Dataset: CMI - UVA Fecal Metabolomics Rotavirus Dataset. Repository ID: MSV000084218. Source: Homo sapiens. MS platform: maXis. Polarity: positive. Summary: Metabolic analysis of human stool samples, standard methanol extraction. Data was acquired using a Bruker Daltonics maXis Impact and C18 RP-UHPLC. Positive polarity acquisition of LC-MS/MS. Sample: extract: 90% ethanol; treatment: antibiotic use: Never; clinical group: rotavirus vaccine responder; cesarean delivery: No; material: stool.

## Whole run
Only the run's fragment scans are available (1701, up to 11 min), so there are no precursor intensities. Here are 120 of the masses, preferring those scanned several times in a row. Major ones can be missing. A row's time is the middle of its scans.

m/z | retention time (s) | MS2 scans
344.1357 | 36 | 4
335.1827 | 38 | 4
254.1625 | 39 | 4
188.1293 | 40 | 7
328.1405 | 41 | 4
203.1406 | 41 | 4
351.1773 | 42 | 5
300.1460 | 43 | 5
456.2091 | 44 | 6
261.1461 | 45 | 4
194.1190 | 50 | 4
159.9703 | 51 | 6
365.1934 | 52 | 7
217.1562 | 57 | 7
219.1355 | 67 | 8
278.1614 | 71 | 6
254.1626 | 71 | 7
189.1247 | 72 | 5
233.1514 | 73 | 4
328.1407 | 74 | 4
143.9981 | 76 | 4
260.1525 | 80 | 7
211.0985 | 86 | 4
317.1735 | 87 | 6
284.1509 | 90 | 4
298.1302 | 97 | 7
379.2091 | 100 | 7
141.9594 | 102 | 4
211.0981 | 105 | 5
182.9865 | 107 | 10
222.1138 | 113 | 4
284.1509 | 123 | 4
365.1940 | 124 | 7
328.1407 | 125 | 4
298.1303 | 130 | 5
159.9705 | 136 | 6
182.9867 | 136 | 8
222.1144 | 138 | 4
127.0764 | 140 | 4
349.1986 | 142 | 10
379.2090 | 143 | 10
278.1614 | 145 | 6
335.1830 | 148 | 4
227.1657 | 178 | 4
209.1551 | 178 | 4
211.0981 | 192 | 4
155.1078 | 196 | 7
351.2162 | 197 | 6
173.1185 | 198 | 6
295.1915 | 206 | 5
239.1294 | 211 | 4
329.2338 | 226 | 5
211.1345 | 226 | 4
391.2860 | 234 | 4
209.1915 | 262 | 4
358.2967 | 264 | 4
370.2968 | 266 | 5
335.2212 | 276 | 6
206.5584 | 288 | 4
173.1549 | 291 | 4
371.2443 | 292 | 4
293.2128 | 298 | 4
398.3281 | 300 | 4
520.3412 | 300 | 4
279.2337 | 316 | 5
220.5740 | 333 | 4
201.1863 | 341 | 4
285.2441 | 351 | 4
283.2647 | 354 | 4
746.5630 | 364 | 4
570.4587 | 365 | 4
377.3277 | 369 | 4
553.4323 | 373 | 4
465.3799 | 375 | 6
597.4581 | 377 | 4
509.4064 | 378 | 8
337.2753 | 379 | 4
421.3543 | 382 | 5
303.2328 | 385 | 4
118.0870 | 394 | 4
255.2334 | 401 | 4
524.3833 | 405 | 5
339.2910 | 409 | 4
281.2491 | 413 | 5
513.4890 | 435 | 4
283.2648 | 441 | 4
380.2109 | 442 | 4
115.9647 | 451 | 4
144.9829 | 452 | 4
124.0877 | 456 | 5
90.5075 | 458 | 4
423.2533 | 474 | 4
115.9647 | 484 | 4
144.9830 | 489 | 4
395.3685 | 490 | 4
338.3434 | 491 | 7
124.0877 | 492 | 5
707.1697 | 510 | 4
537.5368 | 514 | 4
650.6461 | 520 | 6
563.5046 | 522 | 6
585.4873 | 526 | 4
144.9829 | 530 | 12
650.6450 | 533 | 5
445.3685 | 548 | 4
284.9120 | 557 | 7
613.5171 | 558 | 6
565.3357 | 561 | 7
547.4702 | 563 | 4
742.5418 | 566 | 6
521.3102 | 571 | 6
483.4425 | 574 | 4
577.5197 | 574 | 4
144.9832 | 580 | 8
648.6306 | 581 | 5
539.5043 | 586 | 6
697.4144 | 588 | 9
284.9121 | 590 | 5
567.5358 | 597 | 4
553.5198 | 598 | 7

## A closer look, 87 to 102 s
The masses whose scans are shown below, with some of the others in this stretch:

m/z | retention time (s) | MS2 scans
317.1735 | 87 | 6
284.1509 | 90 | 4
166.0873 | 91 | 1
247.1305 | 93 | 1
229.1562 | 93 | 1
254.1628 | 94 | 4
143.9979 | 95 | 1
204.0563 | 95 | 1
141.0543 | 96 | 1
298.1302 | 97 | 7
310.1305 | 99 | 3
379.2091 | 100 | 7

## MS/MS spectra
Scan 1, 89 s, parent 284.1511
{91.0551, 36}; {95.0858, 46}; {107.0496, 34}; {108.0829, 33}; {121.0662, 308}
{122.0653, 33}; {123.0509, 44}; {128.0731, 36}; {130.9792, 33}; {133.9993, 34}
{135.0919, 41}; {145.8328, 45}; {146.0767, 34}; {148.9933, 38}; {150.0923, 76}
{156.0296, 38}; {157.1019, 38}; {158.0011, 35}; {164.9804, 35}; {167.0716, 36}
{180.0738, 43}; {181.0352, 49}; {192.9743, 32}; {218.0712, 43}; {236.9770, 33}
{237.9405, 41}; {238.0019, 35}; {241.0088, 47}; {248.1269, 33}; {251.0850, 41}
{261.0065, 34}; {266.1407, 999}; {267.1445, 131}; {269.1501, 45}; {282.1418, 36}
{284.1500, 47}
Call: Tentative composition C14H22NO5+. Estimated probability 0.82.
Peaks:
284.1500 C14H22NO5+ (precursor)
266.1407 C14H20NO4+
150.0923 C9H12NO+
121.0662 C8H9O+
95.0858 C7H11+

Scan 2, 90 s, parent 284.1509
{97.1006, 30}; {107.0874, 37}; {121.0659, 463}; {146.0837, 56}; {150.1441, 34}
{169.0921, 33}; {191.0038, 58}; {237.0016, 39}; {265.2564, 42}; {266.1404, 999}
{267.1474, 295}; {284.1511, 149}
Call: Likely formula C14H21NO5 ([M+H]+, ion C14H22NO5+). Estimated probability 0.86.
Peaks:
284.1511 C14H22NO5+ (precursor)
267.1474 C14H21NO4+•
266.1404 C14H20NO4+
121.0659 C8H9O+

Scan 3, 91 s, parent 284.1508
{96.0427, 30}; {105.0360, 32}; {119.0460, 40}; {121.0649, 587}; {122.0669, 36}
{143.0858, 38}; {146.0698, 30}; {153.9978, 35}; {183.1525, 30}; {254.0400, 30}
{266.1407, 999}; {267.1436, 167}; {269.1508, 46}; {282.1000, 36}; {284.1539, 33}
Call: Tentative composition C14H22NO5+. A better scan would help confirm this. Estimated probability 0.69.
Peaks:
284.1539 C14H22NO5+ (precursor)
266.1407 C14H20NO4+
121.0649 C8H9O+

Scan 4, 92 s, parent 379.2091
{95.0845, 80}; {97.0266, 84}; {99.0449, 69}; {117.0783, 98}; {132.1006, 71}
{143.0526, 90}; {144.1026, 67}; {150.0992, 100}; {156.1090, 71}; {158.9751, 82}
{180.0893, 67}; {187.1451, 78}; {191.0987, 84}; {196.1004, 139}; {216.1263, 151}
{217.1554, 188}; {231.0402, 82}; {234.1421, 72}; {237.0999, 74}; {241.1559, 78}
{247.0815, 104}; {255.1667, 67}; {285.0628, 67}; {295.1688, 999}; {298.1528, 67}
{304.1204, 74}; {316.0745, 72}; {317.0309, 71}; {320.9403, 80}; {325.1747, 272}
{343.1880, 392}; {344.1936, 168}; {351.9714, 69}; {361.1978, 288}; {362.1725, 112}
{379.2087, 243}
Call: Tentative composition C16H31N2O8+. A better scan would help confirm this. Estimated probability 0.76.
Peaks:
379.2087 C16H31N2O8+ (precursor)
361.1978 C16H29N2O7+
343.1880 C16H27N2O6+
298.1528 C11H24NO8+
247.0815 C10H15O7+
241.1559 C12H21N2O3+
217.1554 C10H21N2O3+
216.1263 C13H16N2O+•
196.1004 C13H12N2+•
187.1451 C9H19N2O2+
144.1026 C7H14NO2+
99.0449 C5H7O2+

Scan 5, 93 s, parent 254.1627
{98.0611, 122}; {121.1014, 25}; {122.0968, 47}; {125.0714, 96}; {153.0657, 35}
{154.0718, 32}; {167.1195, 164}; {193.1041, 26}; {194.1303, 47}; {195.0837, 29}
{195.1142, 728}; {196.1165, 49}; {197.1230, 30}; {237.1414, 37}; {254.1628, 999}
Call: [M+H]+ of C11H19N5O2; a weak lead is Verpacamide A, NC(N)=NCCCC1NC(=O)C2CCCN2C1=O or something close to it. Estimated probability 0.64.
Peaks:
254.1628 C11H20N5O2+ (precursor)
195.1142 C10H15N2O2+
194.1303 C10H16N3O+
167.1195 C9H15N2O+
125.0714 C6H9N2O+
122.0968 C8H12N+
98.0611 C5H8NO+

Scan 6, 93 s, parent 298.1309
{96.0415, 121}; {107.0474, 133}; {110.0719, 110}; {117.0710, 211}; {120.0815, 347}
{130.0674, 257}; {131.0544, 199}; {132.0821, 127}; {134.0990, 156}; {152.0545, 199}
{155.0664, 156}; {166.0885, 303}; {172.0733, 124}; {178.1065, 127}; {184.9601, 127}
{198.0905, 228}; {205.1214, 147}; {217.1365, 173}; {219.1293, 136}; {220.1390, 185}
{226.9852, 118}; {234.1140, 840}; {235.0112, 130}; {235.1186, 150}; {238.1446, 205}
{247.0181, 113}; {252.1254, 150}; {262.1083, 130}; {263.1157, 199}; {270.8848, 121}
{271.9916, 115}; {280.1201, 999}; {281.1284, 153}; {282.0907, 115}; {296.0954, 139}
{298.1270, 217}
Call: Tentative composition C14H20NO6+.

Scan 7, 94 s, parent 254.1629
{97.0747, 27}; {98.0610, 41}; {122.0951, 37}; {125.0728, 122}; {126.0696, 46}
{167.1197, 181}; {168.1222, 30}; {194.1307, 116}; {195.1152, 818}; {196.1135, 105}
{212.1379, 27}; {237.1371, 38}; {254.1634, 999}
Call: Ion formula C11H20N5O2+; adduct and structure open. A better scan would help confirm this.

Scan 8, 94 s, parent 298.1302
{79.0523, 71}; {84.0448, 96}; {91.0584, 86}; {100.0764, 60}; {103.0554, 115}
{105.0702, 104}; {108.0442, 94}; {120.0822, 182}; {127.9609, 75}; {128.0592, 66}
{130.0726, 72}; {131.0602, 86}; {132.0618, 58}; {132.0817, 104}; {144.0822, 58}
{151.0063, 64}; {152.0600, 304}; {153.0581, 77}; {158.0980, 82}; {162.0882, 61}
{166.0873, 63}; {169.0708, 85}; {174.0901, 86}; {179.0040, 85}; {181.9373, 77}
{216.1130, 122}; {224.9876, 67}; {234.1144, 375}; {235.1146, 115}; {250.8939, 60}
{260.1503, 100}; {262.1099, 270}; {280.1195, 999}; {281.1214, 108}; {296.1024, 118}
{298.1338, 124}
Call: Ion formula C14H20NO6+; adduct and structure open. Estimated probability 0.91.
Peaks:
298.1338 C14H20NO6+ (precursor)
280.1195 C14H18NO5+
262.1099 C14H16NO4+
234.1144 C13H16NO3+
169.0708 C5H13O6+
166.0873 C9H12NO2+
158.0980 C11H12N+
144.0822 C10H10N+
132.0817 C9H10N+
120.0822 C8H10N+
108.0442 C6H6NO+
105.0702 C8H9+
103.0554 C8H7+
100.0764 C5H10NO+
84.0448 C4H6NO+

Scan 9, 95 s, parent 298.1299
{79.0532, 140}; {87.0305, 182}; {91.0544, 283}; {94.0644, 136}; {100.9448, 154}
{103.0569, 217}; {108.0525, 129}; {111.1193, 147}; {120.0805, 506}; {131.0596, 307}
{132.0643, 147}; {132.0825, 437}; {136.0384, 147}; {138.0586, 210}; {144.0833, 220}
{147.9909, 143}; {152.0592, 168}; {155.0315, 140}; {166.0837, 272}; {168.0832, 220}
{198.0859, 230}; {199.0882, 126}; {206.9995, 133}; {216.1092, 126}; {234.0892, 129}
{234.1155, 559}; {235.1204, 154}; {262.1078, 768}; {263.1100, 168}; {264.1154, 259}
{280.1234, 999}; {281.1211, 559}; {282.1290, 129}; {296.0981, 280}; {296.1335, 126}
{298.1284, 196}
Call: Tentative composition C14H20NO6+. Some main peaks are unassigned, so the spectrum may be mixed.

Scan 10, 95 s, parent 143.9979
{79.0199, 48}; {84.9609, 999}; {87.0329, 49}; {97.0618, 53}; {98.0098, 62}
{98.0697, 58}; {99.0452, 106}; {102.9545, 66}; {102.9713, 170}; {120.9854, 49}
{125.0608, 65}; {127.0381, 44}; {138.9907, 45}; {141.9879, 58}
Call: Likely inorganic or metal-containing ion. Estimated probability 0.80.

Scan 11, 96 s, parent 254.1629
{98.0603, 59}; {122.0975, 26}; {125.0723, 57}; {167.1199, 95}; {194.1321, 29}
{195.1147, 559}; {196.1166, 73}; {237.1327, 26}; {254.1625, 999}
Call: [M+H]+ of C11H19N5O2; a weak lead is Verpacamide A, NC(N)=NCCCC1NC(=O)C2CCCN2C1=O or something close to it. A better scan would help confirm this. Estimated probability 0.62.
Peaks:
254.1625 C11H20N5O2+ (precursor)
195.1147 C10H15N2O2+
167.1199 C9H15N2O+
125.0723 C6H9N2O+
122.0975 C8H12N+
98.0603 C5H8NO+

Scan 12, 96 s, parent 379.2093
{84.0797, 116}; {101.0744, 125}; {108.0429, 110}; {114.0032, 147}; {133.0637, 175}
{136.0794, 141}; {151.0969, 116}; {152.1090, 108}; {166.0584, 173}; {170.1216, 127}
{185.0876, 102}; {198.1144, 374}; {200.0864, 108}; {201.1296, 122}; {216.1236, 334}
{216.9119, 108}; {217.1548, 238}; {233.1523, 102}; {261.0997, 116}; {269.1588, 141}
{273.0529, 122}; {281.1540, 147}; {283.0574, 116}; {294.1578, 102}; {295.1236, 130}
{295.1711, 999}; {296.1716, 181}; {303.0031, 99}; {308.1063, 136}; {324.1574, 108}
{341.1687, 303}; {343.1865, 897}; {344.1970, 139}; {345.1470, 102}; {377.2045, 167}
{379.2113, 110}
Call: Tentative composition C16H31N2O8+. A better scan would help confirm this.

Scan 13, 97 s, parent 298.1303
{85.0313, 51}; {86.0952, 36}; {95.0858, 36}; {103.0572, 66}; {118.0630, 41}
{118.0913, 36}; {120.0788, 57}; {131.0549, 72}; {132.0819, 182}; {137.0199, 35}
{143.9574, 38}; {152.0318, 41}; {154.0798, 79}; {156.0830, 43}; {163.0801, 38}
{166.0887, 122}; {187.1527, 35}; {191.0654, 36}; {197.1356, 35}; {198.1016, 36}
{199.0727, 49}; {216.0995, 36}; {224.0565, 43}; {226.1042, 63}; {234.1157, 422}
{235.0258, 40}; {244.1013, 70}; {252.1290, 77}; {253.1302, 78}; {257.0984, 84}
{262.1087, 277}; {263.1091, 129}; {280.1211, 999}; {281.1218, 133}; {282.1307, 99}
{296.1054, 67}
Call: Tentative composition C14H20NO6+. Estimated probability 0.86.
Peaks:
280.1211 C14H18NO5+
262.1087 C14H16NO4+
224.0565 C10H10NO5+
132.0819 C9H10N+

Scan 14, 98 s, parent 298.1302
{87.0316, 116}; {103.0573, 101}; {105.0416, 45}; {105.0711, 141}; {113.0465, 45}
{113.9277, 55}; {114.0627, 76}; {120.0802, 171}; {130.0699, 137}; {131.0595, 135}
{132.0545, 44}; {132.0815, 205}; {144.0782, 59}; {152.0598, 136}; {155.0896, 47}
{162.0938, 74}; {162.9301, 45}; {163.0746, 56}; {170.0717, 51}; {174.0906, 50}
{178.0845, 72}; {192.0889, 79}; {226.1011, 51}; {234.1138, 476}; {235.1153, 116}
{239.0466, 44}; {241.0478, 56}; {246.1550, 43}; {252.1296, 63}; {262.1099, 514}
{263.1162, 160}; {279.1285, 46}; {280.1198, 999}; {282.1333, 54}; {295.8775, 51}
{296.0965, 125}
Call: Likely formula C14H19NO6 ([M+H]+, ion C14H20NO6+). Estimated probability 0.93.
Ranked candidates for C14H19NO6 [M+H]+:
O=C(O)C(Cc1ccccc1)NCC1(O)OCC(O)C1O (22%)
O=C(O)C(Cc1ccccc1)NCC(=O)C(O)C(O)CO (10%)
none of these (68%)
Peaks:
280.1198 C14H18NO5+
262.1099 C14H16NO4+
234.1138 C13H16NO3+
132.0815 C9H10N+
105.0711 C8H9+

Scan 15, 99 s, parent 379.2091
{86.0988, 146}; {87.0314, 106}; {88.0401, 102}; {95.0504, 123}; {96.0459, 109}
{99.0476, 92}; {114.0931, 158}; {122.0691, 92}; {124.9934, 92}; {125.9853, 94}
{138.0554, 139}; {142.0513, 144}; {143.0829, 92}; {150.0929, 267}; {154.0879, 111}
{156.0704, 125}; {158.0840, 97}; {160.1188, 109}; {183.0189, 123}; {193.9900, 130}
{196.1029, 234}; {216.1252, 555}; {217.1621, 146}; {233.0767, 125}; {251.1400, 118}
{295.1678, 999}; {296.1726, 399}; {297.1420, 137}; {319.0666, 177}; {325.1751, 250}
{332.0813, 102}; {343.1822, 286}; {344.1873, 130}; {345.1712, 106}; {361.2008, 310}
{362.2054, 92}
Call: Tentative composition C16H31N2O8+. A better scan would help confirm this. Estimated probability 0.78.
Peaks:
361.2008 C16H29N2O7+
295.1678 C15H23N2O4+
251.1400 C13H19N2O3+
216.1252 C10H18NO4+
154.0879 C8H12NO2+
150.0929 C9H12NO+
143.0829 C6H11N2O2+
142.0513 C6H8NO3+
138.0554 C7H8NO2+
96.0459 C5H6NO+
95.0504 C6H7O+
88.0401 C3H6NO2+

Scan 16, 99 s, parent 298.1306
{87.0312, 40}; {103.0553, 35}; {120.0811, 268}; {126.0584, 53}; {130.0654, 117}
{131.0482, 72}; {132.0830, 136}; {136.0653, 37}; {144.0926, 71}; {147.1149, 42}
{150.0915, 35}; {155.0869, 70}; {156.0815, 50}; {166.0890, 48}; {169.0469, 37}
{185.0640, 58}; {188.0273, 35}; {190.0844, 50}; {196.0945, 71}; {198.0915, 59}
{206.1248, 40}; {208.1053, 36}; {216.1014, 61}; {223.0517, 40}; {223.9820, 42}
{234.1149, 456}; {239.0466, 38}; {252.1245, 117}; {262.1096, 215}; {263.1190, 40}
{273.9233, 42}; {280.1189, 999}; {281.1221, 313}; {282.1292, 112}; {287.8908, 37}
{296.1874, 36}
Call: Ion formula C14H20NO6+; adduct and structure open. Estimated probability 0.93.
Peaks:
280.1189 C14H18NO5+
262.1096 C14H16NO4+
252.1245 C13H18NO4+
234.1149 C13H16NO3+
156.0815 C11H10N+
155.0869 C12H11+
130.0654 C9H8N+
120.0811 C8H10N+

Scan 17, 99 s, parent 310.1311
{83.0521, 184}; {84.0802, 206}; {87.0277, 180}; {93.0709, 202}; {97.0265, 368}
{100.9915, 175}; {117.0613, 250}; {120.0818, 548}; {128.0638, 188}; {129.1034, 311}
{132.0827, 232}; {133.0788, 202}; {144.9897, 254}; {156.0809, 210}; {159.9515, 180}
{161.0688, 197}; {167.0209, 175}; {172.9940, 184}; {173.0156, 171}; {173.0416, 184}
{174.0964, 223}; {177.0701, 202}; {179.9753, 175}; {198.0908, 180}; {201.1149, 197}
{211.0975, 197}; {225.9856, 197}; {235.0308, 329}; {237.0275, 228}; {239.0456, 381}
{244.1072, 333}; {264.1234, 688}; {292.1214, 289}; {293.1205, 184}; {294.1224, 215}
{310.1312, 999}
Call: Tentative composition C15H20NO6+. A better scan would help confirm this.

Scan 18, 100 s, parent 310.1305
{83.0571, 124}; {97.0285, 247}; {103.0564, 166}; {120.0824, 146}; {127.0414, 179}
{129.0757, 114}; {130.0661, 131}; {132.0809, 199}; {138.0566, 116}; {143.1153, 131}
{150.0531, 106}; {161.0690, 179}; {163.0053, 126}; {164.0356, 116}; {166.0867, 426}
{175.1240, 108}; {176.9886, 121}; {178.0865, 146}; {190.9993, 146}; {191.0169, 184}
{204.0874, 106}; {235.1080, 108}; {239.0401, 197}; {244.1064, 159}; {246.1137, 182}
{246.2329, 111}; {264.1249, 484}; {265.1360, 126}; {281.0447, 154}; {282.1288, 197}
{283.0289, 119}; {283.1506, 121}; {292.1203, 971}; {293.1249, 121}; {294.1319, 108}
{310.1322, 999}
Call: Ion formula C15H20NO6+; adduct and structure open. Estimated probability 0.91.
Peaks:
310.1322 C15H20NO6+ (precursor)
292.1203 C15H18NO5+
264.1249 C14H18NO4+
246.1137 C14H16NO3+
204.0874 C8H14NO5+
178.0865 C10H12NO2+
166.0867 C9H12NO2+
164.0356 C8H6NO3+
138.0566 C7H8NO2+
132.0809 C9H10N+
130.0661 C9H8N+
127.0414 C9H5N+•
120.0824 C8H10N+
97.0285 C5H5O2+

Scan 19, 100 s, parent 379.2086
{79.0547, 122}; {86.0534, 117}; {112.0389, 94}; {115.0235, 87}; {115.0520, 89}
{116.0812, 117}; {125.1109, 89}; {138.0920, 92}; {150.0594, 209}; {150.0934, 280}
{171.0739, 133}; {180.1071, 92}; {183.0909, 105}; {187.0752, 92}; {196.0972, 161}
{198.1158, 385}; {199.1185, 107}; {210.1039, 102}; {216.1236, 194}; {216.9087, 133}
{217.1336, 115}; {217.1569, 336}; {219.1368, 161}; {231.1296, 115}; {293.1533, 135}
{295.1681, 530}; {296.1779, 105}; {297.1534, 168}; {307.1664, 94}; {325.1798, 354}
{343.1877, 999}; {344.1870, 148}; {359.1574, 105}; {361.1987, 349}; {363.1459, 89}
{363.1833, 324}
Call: Tentative composition C16H31N2O8+. A better scan would help confirm this. Estimated probability 0.77.
Peaks:
361.1987 C16H29N2O7+
343.1877 C16H27N2O6+
307.1664 C16H23N2O4+
295.1681 C15H23N2O4+
217.1569 C10H21N2O3+
216.1236 C10H18NO4+
198.1158 C13H14N2+•
196.0972 C10H14NO3+
183.0909 C9H13NO3+•
138.0920 C8H12NO+
79.0547 C6H7+

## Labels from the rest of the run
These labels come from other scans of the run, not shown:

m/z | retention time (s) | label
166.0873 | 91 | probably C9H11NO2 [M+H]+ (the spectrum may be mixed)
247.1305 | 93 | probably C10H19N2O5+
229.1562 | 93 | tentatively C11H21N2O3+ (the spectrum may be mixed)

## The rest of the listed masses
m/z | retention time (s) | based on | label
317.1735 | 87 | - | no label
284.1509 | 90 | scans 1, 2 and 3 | probably C14H21NO5 [M+H]+
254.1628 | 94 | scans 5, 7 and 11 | tentatively Verpacamide A or an isomer, C11H19N5O2 [M+H]+
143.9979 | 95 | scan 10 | probably an inorganic or metal-containing ion
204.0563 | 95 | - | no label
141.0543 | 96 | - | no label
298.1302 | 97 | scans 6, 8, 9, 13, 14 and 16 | probably C14H19NO6 [M+H]+
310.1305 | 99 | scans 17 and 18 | tentatively C15H20NO6+
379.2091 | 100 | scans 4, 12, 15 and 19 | tentatively C16H31N2O8+